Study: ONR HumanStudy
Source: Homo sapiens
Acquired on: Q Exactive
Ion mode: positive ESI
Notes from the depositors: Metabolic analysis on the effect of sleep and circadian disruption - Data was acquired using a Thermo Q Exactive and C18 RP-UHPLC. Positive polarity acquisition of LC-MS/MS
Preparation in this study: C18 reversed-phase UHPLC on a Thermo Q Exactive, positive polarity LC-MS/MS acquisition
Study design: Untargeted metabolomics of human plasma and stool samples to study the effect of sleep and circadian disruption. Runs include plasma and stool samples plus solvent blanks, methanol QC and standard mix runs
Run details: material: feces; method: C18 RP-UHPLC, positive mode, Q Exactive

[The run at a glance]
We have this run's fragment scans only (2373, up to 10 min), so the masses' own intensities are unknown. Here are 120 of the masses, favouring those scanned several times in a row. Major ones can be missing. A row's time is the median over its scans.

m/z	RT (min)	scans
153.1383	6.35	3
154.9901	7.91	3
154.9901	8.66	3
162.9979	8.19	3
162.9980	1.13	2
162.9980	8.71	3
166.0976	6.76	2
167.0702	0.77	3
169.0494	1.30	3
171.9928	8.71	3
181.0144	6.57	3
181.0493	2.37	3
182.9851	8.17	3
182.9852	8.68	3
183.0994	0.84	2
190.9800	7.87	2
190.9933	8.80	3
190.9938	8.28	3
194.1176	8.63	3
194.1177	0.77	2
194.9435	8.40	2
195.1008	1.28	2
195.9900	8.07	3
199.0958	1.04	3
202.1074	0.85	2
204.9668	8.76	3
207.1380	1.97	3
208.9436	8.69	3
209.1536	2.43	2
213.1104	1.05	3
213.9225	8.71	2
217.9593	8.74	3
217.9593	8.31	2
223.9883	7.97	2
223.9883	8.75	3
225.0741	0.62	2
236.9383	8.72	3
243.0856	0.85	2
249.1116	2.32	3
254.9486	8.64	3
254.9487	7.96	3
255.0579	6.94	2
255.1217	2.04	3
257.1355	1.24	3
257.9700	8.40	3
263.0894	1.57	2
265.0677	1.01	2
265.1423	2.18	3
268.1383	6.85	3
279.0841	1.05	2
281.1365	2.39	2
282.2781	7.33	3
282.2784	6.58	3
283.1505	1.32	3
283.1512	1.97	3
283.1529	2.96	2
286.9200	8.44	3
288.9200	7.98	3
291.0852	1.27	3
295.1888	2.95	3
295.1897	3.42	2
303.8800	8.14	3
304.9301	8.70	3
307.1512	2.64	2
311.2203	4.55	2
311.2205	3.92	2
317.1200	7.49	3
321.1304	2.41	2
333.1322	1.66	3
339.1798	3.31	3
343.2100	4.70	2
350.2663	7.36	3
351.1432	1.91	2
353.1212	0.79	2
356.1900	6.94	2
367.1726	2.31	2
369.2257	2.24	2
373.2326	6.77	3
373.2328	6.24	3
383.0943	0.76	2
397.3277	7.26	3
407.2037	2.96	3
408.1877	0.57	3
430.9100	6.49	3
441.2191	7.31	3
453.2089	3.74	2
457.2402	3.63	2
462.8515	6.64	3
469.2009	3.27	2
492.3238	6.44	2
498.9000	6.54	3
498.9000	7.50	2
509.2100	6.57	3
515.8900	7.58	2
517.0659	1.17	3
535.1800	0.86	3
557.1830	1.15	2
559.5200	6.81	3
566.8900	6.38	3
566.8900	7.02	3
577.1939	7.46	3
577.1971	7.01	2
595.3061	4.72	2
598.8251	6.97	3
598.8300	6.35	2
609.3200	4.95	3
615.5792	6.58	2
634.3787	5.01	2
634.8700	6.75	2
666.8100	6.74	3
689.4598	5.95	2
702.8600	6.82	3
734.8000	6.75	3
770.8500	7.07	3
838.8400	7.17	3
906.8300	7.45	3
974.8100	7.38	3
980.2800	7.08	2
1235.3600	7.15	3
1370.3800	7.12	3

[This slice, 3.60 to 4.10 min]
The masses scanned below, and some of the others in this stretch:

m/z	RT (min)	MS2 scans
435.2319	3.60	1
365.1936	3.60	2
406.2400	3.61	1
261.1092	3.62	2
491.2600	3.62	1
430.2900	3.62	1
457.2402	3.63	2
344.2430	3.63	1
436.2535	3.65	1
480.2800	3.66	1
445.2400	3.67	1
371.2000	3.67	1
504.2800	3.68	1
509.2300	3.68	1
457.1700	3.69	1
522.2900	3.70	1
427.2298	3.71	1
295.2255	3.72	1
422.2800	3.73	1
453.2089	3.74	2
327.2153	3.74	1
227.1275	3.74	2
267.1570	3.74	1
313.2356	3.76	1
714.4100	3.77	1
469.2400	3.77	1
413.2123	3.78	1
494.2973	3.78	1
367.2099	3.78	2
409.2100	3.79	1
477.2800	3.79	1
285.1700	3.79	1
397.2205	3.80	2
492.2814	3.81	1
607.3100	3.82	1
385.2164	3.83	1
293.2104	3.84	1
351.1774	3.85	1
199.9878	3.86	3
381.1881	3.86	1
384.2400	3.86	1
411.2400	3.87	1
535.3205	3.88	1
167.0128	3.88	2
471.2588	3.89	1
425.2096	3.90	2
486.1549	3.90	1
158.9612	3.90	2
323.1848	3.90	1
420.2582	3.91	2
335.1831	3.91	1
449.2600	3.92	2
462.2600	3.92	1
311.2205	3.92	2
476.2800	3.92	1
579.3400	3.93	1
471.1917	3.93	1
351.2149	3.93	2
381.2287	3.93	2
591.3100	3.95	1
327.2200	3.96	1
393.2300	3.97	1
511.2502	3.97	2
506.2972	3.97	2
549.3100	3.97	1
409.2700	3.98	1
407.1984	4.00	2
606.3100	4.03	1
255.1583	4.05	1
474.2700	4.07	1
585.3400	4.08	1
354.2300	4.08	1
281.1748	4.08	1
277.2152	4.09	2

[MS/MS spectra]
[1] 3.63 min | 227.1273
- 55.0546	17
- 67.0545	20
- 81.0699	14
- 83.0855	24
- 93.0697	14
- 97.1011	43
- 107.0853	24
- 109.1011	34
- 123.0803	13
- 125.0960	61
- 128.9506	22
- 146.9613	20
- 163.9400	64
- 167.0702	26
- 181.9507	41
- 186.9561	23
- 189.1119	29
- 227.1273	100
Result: Ion formula C12H19O4+; adduct and structure open.
Peaks: 55.0546 C4H7+; 67.0545 C5H7+; 81.0699 C6H9+; 83.0855 C6H11+; 93.0697 C7H9+; 97.1011 C7H13+; 107.0853 C8H11+; 109.1011 C8H13+; 167.0702 C9H11O3+; 189.1119 C9H17O4+; 227.1273 precursor

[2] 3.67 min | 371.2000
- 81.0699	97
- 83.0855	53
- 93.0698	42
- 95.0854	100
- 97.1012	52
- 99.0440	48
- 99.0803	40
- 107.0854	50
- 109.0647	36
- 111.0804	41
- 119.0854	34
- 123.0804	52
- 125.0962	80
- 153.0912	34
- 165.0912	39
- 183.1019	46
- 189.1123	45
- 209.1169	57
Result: Small ions: 119.0854 C9H11+, 107.0854 C8H11+, 97.1012 C7H13+, 95.0854 C7H11+, 93.0698 C7H9+, 83.0855 C6H11+, 81.0699 C6H9+. Candidate ion formulas, none certain: C18H31N2O4S+, score 0.14.

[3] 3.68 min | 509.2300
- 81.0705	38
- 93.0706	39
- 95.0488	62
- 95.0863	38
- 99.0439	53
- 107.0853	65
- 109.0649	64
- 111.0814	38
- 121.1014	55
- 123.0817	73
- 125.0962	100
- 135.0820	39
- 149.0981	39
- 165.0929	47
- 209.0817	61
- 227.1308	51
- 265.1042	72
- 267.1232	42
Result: Small ions: 111.0814 C7H11O+, 107.0853 C8H11+, 95.0863 C7H11+, 93.0706 C7H9+, 81.0705 C6H9+.

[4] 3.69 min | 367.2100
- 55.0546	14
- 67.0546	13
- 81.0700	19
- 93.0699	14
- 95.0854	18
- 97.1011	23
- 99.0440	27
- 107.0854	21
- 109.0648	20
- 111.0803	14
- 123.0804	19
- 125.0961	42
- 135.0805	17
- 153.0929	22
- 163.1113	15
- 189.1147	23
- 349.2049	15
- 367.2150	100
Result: Likely formula C20H30O6 ([M+H]+, ion C20H31O6+). This scan alone may not settle the call.
Peaks: 55.0546 C4H7+; 67.0546 C5H7+; 81.0700 C6H9+; 93.0699 C7H9+; 95.0854 C7H11+; 97.1011 C7H13+; 99.0440 C5H7O2+; 107.0854 C8H11+; 109.0648 C7H9O+; 111.0803 C7H11O+; 163.1113 C11H15O+; 367.2150 precursor

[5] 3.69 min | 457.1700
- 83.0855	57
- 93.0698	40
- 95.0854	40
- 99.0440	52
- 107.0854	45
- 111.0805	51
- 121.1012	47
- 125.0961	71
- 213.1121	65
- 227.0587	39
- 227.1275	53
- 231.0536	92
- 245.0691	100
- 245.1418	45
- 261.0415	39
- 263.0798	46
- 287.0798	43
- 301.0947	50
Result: Small ions: 107.0854 C8H11+, 95.0854 C7H11+, 93.0698 C7H9+, 83.0855 C6H11+. Candidate ion formulas, none certain: C22H25N4O7+, score 0.10.

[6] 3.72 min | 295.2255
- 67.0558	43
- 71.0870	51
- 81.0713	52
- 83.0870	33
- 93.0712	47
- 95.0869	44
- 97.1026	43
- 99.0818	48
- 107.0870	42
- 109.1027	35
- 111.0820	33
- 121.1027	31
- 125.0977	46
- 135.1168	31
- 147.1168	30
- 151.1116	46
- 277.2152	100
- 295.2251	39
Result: Ion formula C18H31O3+; adduct and structure open. This scan alone may not settle the call.
Peaks: 83.0870 C6H11+; 93.0712 C7H9+; 95.0869 C7H11+; 97.1026 C7H13+; 99.0818 C6H11O+; 135.1168 C10H15+; 147.1168 C11H15+; 151.1116 C10H15O+; 277.2152 C18H29O2+; 295.2251 precursor

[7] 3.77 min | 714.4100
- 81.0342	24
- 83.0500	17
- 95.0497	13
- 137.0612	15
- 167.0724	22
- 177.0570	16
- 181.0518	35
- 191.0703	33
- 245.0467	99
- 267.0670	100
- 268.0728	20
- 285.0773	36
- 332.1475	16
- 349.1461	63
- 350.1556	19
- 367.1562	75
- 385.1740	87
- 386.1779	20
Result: Small ions: 83.0500 C5H7O+.

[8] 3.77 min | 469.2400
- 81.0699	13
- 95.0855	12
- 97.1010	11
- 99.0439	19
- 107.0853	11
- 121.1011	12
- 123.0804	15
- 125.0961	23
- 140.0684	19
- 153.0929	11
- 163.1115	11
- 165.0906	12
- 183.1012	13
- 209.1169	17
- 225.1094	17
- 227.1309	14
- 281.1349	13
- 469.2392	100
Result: Ion formula probably C22H38NaO9+.
Peaks: 81.0699 C6H9+; 95.0855 C7H11+; 97.1010 C7H13+; 99.0439 C5H7O2+; 107.0853 C8H11+; 163.1115 C11H15O+; 165.0906 C10H13O2+; 183.1012 C10H15O3+; 209.1169 C12H17O3+; 225.1094 C10H18NaO4+; 281.1349 C13H22NaO5+; 469.2392 precursor

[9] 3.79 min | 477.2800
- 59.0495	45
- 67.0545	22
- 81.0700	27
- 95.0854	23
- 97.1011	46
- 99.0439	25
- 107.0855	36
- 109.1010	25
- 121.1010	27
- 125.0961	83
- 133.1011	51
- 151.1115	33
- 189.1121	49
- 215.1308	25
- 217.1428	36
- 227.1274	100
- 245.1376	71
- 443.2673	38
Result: Ion formula probably C27H41O7+. This scan alone may not settle the call.
Peaks: 59.0495 C3H7O+; 67.0545 C5H7+; 81.0700 C6H9+; 95.0854 C7H11+; 97.1011 C7H13+; 99.0439 C5H7O2+; 107.0855 C8H11+; 109.1010 C8H13+; 133.1011 C10H13+; 151.1115 C10H15O+; 189.1121 C9H17O4+; 217.1428 C11H21O4+; 227.1274 C12H19O4+; 245.1376 C12H21O5+
Candidates, with the chance of each: CC(OC1OC(C(=O)O)C(O)C(O)C1O)C1CCC2C3CC(O)C4CC(O)CCC4(C)C3CCC12C as [M+H-2H2O]+: 0.13; CC(=O)C1CCC2C3CCC4CC(OC5OC(C(=O)O)C(O)C(O)C5O)CCC4(C)C3CCC12C as [M+H-H2O]+ (in silico): 0.08; something else: 0.79

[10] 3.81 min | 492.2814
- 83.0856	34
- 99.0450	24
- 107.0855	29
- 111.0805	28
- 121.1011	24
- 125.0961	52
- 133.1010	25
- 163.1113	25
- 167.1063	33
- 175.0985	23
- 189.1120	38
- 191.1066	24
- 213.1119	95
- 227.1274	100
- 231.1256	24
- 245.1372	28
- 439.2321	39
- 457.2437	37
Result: Ion formula probably C23H42NO10+.
Peaks: 83.0856 C6H11+; 99.0450 C5H7O2+; 107.0855 C8H11+; 111.0805 C7H11O+; 133.1010 C10H13+; 163.1113 C11H15O+; 167.1063 C10H15O2+; 189.1120 C9H17O4+; 191.1066 C12H15O2+; 213.1119 C11H17O4+; 227.1274 C12H19O4+; 245.1372 C12H21O5+; 439.2321 C23H35O8+; 457.2437 C23H37O9+

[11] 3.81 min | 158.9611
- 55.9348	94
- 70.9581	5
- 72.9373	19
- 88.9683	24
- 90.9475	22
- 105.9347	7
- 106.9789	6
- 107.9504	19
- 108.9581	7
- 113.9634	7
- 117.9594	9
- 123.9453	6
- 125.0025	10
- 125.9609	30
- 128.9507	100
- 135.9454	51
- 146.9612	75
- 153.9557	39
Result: Likely inorganic or metal-containing ion.

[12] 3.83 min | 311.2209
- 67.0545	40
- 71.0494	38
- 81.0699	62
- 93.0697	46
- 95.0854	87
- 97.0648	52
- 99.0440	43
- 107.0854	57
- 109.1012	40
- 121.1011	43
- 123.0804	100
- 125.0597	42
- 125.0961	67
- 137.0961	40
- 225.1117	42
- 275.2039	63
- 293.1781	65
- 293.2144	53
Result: Ion formula C18H31O4+; adduct and structure open. This scan alone may not settle the call.
Peaks: 67.0545 C5H7+; 71.0494 C4H7O+; 81.0699 C6H9+; 93.0697 C7H9+; 95.0854 C7H11+; 97.0648 C6H9O+; 99.0440 C5H7O2+; 107.0854 C8H11+; 109.1012 C8H13+; 125.0597 C7H9O2+; 137.0961 C9H13O+; 225.1117 C12H17O4+

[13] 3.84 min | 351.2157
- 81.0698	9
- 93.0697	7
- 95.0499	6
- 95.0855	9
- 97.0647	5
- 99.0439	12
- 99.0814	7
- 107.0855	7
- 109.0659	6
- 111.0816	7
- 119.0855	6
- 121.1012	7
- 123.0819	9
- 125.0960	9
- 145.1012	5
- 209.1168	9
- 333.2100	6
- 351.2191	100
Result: Likely formula C20H30O5 ([M+H]+, ion C20H31O5+).
Peaks: 81.0698 C6H9+; 93.0697 C7H9+; 95.0499 C6H7O+; 95.0855 C7H11+; 97.0647 C6H9O+; 99.0439 C5H7O2+; 99.0814 C6H11O+; 107.0855 C8H11+; 109.0659 C7H9O+; 111.0816 C7H11O+; 119.0855 C9H11+; 145.1012 C11H13+; 209.1168 C12H17O3+; 351.2191 precursor

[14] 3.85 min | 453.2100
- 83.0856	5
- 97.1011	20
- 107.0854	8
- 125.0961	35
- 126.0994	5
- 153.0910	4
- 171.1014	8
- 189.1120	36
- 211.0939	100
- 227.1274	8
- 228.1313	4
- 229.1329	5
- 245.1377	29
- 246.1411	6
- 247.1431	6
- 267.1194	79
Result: Small ions: 107.0854 C8H11+, 97.1011 C7H13+.

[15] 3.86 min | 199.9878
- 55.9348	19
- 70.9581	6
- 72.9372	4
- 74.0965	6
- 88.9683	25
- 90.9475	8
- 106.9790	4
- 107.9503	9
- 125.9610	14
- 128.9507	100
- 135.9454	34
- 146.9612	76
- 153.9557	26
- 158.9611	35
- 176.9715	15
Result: Likely inorganic or metal-containing ion.

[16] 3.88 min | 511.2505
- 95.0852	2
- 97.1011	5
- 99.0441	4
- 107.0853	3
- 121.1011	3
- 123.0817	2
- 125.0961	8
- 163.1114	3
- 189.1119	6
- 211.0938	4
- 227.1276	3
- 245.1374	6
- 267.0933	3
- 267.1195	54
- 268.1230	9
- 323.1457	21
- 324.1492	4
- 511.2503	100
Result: Ion formula probably C24H40NaO10+.
Peaks: 95.0852 C7H11+; 97.1011 C7H13+; 99.0441 C5H7O2+; 107.0853 C8H11+; 163.1114 C11H15O+; 189.1119 C9H17O4+; 211.0938 C9H16NaO4+; 227.1276 C12H19O4+; 267.1195 C12H20NaO5+; 511.2503 precursor

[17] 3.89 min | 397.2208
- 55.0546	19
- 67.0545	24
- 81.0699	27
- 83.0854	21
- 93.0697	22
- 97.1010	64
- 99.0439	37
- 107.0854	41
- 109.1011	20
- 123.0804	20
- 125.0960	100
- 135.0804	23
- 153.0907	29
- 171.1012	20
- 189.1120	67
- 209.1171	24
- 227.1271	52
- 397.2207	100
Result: Small ions: 109.1011 C8H13+, 107.0854 C8H11+, 97.1010 C7H13+, 93.0697 C7H9+, 83.0854 C6H11+, 81.0699 C6H9+, 67.0545 C5H7+, 55.0546 C4H7+. Candidate ion formulas, none certain: C21H33O7+, score 0.41. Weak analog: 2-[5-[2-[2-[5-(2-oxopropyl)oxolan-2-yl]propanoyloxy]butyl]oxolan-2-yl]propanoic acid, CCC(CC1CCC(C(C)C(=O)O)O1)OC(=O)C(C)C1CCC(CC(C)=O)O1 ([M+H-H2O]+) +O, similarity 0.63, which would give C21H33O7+.

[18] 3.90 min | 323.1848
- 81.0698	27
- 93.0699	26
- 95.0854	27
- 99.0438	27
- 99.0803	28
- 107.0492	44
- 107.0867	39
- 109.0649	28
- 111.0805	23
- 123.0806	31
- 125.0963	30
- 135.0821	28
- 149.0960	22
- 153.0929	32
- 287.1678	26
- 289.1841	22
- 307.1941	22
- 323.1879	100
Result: Ion formula probably C18H27O5+. This scan alone may not settle the call.
Peaks: 81.0698 C6H9+; 93.0699 C7H9+; 95.0854 C7H11+; 99.0438 C5H7O2+; 99.0803 C6H11O+; 107.0492 C7H7O+; 107.0867 C8H11+; 109.0649 C7H9O+; 111.0805 C7H11O+; 149.0960 C10H13O+; 323.1879 precursor

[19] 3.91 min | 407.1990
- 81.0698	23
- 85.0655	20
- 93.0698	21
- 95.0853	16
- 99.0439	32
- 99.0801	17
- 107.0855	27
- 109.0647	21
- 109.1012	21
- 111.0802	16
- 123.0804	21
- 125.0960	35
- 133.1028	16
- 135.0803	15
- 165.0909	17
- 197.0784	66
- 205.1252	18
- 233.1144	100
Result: Small ions: 109.1012 C8H13+, 107.0855 C8H11+, 95.0853 C7H11+, 93.0698 C7H9+, 81.0698 C6H9+.

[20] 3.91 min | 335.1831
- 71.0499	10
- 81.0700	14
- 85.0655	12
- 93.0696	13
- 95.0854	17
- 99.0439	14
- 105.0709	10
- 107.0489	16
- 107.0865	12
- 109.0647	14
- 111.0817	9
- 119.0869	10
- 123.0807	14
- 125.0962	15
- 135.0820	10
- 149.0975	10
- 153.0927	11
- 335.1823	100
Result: Likely formula C17H28O5 ([M+Na]+, ion C17H28NaO5+). This scan alone may not settle the call.
Peaks: 71.0499 C4H7O+; 81.0700 C6H9+; 85.0655 C5H9O+; 93.0696 C7H9+; 95.0854 C7H11+; 99.0439 C5H7O2+; 105.0709 C8H9+; 107.0489 C7H7O+; 107.0865 C8H11+; 109.0647 C7H9O+; 111.0817 C7H11O+; 119.0869 C9H11+; 335.1823 precursor

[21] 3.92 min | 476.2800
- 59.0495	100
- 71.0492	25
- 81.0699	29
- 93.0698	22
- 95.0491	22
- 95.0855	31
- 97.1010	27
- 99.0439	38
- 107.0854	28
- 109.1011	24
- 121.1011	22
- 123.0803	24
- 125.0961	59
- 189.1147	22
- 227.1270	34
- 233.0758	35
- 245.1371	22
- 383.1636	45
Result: Ion formula probably C23H42NO9+.
Peaks: 59.0495 C3H7O+; 71.0492 C4H7O+; 81.0699 C6H9+; 93.0698 C7H9+; 95.0491 C6H7O+; 95.0855 C7H11+; 97.1010 C7H13+; 99.0439 C5H7O2+; 107.0854 C8H11+; 109.1011 C8H13+; 227.1270 C12H19O4+; 245.1371 C12H21O5+

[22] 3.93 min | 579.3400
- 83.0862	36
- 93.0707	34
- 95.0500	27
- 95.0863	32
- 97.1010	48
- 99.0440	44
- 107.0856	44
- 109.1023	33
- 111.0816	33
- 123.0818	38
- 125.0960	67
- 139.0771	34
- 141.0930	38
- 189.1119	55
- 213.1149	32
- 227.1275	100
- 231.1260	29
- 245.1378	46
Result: Small ions: 111.0816 C7H11O+, 109.1023 C8H13+, 107.0856 C8H11+, 97.1010 C7H13+, 95.0863 C7H11+, 95.0500 C6H7O+, 93.0707 C7H9+, 83.0862 C6H11+.

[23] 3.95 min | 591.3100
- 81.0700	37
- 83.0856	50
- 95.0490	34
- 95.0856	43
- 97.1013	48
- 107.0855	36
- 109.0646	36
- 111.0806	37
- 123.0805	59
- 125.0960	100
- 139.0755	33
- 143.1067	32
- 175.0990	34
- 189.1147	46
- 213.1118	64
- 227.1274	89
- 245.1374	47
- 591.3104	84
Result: Ion formula probably C30H48NaO10+. Another ion of the same compound would help confirm this.
Peaks: 81.0700 C6H9+; 83.0856 C6H11+; 95.0490 C6H7O+; 95.0856 C7H11+; 97.1013 C7H13+; 107.0855 C8H11+; 109.0646 C7H9O+; 111.0806 C7H11O+; 139.0755 C8H11O2+; 143.1067 C8H15O2+; 213.1118 C11H17O4+; 227.1274 C12H19O4+; 591.3104 precursor

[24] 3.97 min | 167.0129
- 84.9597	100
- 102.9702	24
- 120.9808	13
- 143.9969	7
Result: Likely inorganic or metal-containing ion.

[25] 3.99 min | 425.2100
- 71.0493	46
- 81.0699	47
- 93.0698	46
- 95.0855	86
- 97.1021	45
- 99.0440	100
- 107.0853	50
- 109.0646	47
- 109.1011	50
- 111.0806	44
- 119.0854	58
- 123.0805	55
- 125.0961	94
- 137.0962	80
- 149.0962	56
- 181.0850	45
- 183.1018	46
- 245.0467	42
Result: Ion formula probably C20H34NaO8+. Another ion of the same compound would help confirm this.
Peaks: 71.0493 C4H7O+; 81.0699 C6H9+; 93.0698 C7H9+; 95.0855 C7H11+; 97.1021 C7H13+; 99.0440 C5H7O2+; 107.0853 C8H11+; 109.0646 C7H9O+; 109.1011 C8H13+; 111.0806 C7H11O+; 119.0854 C9H11+; 137.0962 C9H13O+; 149.0962 C10H13O+; 183.1018 C10H15O3+

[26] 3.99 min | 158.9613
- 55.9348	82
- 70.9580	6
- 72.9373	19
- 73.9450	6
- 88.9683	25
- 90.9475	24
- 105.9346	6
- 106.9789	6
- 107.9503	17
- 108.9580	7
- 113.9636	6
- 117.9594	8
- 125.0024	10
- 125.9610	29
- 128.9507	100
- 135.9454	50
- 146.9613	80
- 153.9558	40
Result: Likely inorganic or metal-containing ion.

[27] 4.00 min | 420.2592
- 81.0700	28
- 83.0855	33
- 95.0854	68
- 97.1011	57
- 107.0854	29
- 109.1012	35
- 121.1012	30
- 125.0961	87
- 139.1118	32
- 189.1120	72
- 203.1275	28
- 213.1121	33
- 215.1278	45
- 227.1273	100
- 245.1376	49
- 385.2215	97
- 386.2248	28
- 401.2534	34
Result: Ion formula probably C20H38NO8+.
Peaks: 81.0700 C6H9+; 83.0855 C6H11+; 95.0854 C7H11+; 97.1011 C7H13+; 107.0854 C8H11+; 109.1012 C8H13+; 139.1118 C9H15O+; 189.1120 C9H17O4+; 203.1275 C10H19O4+; 213.1121 C11H17O4+; 215.1278 C11H19O4+; 227.1273 C12H19O4+; 245.1376 C12H21O5+; 385.2215 C20H33O7+

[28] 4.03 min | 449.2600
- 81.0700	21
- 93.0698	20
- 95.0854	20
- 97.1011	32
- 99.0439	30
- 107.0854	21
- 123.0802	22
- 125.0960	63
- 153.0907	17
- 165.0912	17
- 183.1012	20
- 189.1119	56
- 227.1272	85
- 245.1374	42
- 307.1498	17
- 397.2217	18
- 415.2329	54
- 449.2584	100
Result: Small ions: 107.0854 C8H11+, 97.1011 C7H13+, 95.0854 C7H11+, 93.0698 C7H9+, 81.0700 C6H9+.

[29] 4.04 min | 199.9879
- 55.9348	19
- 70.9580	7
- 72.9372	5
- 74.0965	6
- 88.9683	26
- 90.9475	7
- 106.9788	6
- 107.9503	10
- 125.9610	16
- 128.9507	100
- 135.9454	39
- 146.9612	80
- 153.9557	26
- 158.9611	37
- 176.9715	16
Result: Likely inorganic or metal-containing ion.

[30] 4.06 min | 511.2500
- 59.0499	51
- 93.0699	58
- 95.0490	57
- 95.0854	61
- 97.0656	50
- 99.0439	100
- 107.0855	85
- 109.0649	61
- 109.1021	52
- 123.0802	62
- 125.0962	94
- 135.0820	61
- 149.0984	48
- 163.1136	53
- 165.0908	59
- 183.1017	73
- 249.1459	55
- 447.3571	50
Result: Likely formula C24H40O10 ([M+Na]+, ion C24H40NaO10+). Another ion of the same compound would help confirm this.
Peaks: 59.0499 C3H7O+; 93.0699 C7H9+; 95.0490 C6H7O+; 95.0854 C7H11+; 97.0656 C6H9O+; 99.0439 C5H7O2+; 107.0855 C8H11+; 109.0649 C7H9O+; 109.1021 C8H13+; 165.0908 C10H13O2+; 183.1017 C10H15O3+; 249.1459 C13H22NaO3+

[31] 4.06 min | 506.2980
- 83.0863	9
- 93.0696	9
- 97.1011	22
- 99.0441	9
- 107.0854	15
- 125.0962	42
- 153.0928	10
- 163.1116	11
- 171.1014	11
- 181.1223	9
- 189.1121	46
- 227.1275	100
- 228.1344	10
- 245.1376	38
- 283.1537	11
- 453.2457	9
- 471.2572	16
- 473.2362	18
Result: Appears at about the same time as scan 30, and together they fit one molecule, C24H40O10, as [M+Na]+ there and [M+NH4]+ here. That would make the ion C24H44NO10+.
Peaks: 83.0863 C6H11+; 93.0696 C7H9+; 97.1011 C7H13+; 99.0441 C5H7O2+; 107.0854 C8H11+; 163.1116 C11H15O+; 171.1014 C9H15O3+; 181.1223 C11H17O2+; 189.1121 C9H17O4+; 227.1275 C12H19O4+; 245.1376 C12H21O5+; 283.1537 C15H23O5+; 453.2457 C24H37O8+; 471.2572 C24H39O9+

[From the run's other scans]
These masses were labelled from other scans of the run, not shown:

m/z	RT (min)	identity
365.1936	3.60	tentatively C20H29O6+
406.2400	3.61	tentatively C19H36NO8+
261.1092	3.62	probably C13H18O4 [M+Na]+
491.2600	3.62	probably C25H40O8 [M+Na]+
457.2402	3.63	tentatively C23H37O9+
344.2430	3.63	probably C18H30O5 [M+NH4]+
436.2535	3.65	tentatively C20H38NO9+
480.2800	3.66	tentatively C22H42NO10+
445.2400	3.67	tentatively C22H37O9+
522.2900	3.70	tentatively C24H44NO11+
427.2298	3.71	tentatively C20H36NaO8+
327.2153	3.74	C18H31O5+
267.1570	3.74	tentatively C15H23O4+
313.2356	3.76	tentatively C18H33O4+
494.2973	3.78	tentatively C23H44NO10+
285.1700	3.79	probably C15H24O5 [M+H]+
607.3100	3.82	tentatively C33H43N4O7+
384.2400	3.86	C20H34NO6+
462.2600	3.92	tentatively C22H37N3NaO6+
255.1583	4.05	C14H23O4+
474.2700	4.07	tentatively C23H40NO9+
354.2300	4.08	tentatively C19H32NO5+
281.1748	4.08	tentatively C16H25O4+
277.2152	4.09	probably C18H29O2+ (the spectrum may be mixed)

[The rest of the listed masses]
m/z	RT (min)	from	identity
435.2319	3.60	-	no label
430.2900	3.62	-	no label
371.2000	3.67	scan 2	no label
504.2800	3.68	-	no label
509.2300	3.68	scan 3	no label
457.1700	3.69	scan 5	no label
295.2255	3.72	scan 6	probably C18H31O3+
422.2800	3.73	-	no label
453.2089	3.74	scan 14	no label
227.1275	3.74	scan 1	C12H19O4+
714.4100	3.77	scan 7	no label
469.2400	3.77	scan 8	tentatively C22H38NaO9+
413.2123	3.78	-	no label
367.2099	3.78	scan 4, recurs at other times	probably C20H30O6 [M+H]+ (perhaps background, or a peak's tail)
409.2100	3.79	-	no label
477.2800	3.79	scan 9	tentatively C27H41O7+
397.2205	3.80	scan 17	no label
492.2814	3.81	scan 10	tentatively C23H42NO10+
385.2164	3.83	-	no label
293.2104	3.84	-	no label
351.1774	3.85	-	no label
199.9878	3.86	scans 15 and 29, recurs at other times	probably an inorganic or metal-containing ion (perhaps background, or a peak's tail)
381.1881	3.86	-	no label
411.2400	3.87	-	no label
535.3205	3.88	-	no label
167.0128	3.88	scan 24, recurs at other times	probably an inorganic or metal-containing ion (perhaps background, or a peak's tail)
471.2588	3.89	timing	probably [M+H-H2O]+ of the molecule that gives 506.2972 (C24H40O10)
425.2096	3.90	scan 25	tentatively C20H34NaO8+
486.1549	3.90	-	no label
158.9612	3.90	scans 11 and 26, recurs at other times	probably an inorganic or metal-containing ion (perhaps background, or a peak's tail)
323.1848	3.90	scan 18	tentatively C18H27O5+
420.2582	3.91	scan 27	tentatively C20H38NO8+
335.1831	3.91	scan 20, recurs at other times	probably C17H28O5 [M+Na]+ (perhaps background, or a peak's tail)
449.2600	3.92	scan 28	no label
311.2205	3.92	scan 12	probably C18H31O4+
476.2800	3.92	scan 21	tentatively C23H42NO9+
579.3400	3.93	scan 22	no label
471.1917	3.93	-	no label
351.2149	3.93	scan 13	probably C20H30O5 [M+H]+
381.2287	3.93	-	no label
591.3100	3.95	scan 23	tentatively C30H48NaO10+
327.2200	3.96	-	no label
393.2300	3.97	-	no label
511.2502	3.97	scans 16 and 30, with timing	probably [M+Na]+ of the molecule that gives 506.2972 (C24H40O10)
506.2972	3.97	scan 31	probably C24H40O10 [M+NH4]+
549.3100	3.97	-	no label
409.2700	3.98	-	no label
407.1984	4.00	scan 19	no label
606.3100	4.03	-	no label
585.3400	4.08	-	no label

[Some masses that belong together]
- At 3.97 min, 3 masses probably come from one molecule, C24H40O10: 506.2972 [M+NH4]+, 511.2502 [M+Na]+ and 471.2588 [M+H-H2O]+.